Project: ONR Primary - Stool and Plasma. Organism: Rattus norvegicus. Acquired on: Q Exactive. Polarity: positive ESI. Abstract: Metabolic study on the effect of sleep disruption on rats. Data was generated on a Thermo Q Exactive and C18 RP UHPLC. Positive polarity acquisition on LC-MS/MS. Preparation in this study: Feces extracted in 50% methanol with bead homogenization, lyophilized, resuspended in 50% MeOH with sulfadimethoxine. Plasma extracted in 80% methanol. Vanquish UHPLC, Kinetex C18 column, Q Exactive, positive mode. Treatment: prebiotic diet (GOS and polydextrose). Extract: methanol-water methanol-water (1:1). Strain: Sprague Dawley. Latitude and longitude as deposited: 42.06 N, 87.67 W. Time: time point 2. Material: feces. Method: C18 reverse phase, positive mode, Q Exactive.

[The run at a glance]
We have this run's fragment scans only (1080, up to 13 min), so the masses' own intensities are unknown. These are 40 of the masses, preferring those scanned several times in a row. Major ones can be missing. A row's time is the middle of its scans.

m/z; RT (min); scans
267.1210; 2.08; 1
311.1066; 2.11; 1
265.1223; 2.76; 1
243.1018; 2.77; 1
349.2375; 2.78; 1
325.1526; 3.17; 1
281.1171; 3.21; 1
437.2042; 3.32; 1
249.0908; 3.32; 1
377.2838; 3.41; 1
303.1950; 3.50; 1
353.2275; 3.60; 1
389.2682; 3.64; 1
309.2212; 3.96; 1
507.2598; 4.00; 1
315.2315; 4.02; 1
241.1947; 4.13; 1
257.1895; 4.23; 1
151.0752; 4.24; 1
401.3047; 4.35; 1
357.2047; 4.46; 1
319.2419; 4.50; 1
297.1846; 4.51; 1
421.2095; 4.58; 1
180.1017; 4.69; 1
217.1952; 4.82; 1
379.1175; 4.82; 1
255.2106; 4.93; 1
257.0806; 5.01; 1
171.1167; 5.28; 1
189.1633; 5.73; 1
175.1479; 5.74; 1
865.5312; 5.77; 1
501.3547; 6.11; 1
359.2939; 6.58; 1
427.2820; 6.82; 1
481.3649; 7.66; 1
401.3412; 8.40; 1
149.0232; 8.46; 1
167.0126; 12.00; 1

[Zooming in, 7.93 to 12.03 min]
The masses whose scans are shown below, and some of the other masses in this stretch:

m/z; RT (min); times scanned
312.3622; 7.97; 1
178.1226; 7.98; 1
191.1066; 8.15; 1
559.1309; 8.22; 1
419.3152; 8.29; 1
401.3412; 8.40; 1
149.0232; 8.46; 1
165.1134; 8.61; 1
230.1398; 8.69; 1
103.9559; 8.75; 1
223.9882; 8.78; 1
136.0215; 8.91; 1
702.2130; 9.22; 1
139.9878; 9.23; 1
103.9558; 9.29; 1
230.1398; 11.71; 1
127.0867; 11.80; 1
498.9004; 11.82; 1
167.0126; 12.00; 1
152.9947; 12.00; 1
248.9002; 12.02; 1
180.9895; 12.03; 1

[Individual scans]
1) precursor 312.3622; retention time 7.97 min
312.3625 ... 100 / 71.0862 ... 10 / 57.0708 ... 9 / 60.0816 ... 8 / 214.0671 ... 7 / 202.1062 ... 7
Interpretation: Ion formula C21H46N+; adduct and structure open. Likely class: Organonitrogen compounds.
Peaks: 57.0708 C4H9+ | 60.0816 C3H10N+ | 71.0862 C5H11+ | 312.3625 C21H46N+ (precursor)

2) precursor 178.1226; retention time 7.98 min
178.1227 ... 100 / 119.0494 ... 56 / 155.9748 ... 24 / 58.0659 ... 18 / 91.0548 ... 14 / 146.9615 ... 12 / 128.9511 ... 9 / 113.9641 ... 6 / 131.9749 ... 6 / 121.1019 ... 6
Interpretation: Ion formula C11H16NO+; adduct and structure open.
Peaks: 58.0659 C3H8N+ | 91.0548 C7H7+ loss of C4H9NO | 119.0494 C8H7O+ loss of C3H9N | 121.1019 C9H13+ loss of C2H3NO | 178.1227 C11H16NO+ (precursor)
Candidates for C11H16NO [M]+, with the chance of each: (2-formylphenyl)methyl-trimethylazanium, C[N+](C)(C)Cc1ccccc1C=O (0.28) | trimethyl(phenacyl)azanium, C[N+](C)(C)CC(=O)c1ccccc1 (0.17) | (3-formylphenyl)methyl-trimethylazanium, C[N+](C)(C)Cc1cccc(C=O)c1 (0.11) | (4-formylphenyl)methyl-trimethylazanium, C[N+](C)(C)Cc1ccc(C=O)cc1 (0.07) | not listed (0.37)

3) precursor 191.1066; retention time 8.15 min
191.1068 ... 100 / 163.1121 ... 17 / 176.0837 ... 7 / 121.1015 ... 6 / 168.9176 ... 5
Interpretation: Ion formula C12H15O2+; adduct and structure open.
Peaks: 121.1015 C9H13+ loss of C3H2O2 | 163.1121 C11H15O+ loss of CO | 176.0837 C11H12O2+• | 191.1068 C12H15O2+ (precursor)
Candidates for C12H14O2 [M+H]+, with the chance of each: 4-methoxy-8a-methyl-2,3-dihydroazulen-1-one, COC1=C2CCC(=O)C2(C)C=CC=C1 (0.12) | 4,5,6,7-tetramethyl-1-benzofuran-3-one, Cc1c(C)c(C)c2c(c1C)OCC2=O (0.09) | 3-acetyl-2,5,6-trimethylbenzaldehyde, CC(=O)c1cc(C)c(C)c(C=O)c1C (0.06) | not listed (0.73)

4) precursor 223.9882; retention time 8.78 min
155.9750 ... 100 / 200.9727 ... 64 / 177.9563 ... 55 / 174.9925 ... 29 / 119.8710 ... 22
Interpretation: Reads as inorganic or metal-containing ion.

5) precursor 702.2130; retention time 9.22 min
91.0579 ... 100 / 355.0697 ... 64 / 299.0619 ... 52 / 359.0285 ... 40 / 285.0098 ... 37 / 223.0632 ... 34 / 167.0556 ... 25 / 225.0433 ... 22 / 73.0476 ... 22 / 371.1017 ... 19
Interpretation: Reads as siloxane background ion.

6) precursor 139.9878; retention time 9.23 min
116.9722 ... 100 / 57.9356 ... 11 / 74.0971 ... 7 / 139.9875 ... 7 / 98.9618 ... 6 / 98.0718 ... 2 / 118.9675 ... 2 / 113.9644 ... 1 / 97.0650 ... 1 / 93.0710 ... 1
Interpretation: Probably not a sample metabolite as such: nickel adduct ion, NiC4H6N2+.

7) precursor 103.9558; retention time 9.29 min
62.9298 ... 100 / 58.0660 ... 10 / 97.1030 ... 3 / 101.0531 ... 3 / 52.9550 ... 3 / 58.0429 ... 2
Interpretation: Reads as inorganic or metal-containing ion. This scan alone may not settle the call.

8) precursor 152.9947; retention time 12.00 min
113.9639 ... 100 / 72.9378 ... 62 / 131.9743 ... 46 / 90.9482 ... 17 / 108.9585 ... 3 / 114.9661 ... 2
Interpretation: Reads as inorganic or metal-containing ion.

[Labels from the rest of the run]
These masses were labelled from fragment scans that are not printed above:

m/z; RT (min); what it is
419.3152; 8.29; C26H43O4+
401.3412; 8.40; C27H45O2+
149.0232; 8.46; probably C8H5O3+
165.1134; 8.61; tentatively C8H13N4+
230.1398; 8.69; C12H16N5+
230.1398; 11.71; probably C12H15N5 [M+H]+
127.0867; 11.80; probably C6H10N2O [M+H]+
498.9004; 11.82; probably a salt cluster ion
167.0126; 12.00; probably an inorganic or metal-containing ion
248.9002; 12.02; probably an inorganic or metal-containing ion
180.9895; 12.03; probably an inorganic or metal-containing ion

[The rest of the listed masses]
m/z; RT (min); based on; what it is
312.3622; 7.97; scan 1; C21H46N+
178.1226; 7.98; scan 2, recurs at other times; C11H16NO+ (perhaps background, or a peak's tail)
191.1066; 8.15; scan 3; C12H15O2+
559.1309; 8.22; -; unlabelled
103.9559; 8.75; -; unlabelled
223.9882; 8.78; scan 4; probably an inorganic or metal-containing ion
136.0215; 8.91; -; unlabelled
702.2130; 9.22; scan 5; probably a siloxane background ion
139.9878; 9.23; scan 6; probably a nickel adduct ion
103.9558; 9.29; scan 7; probably an inorganic or metal-containing ion
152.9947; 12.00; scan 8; probably an inorganic or metal-containing ion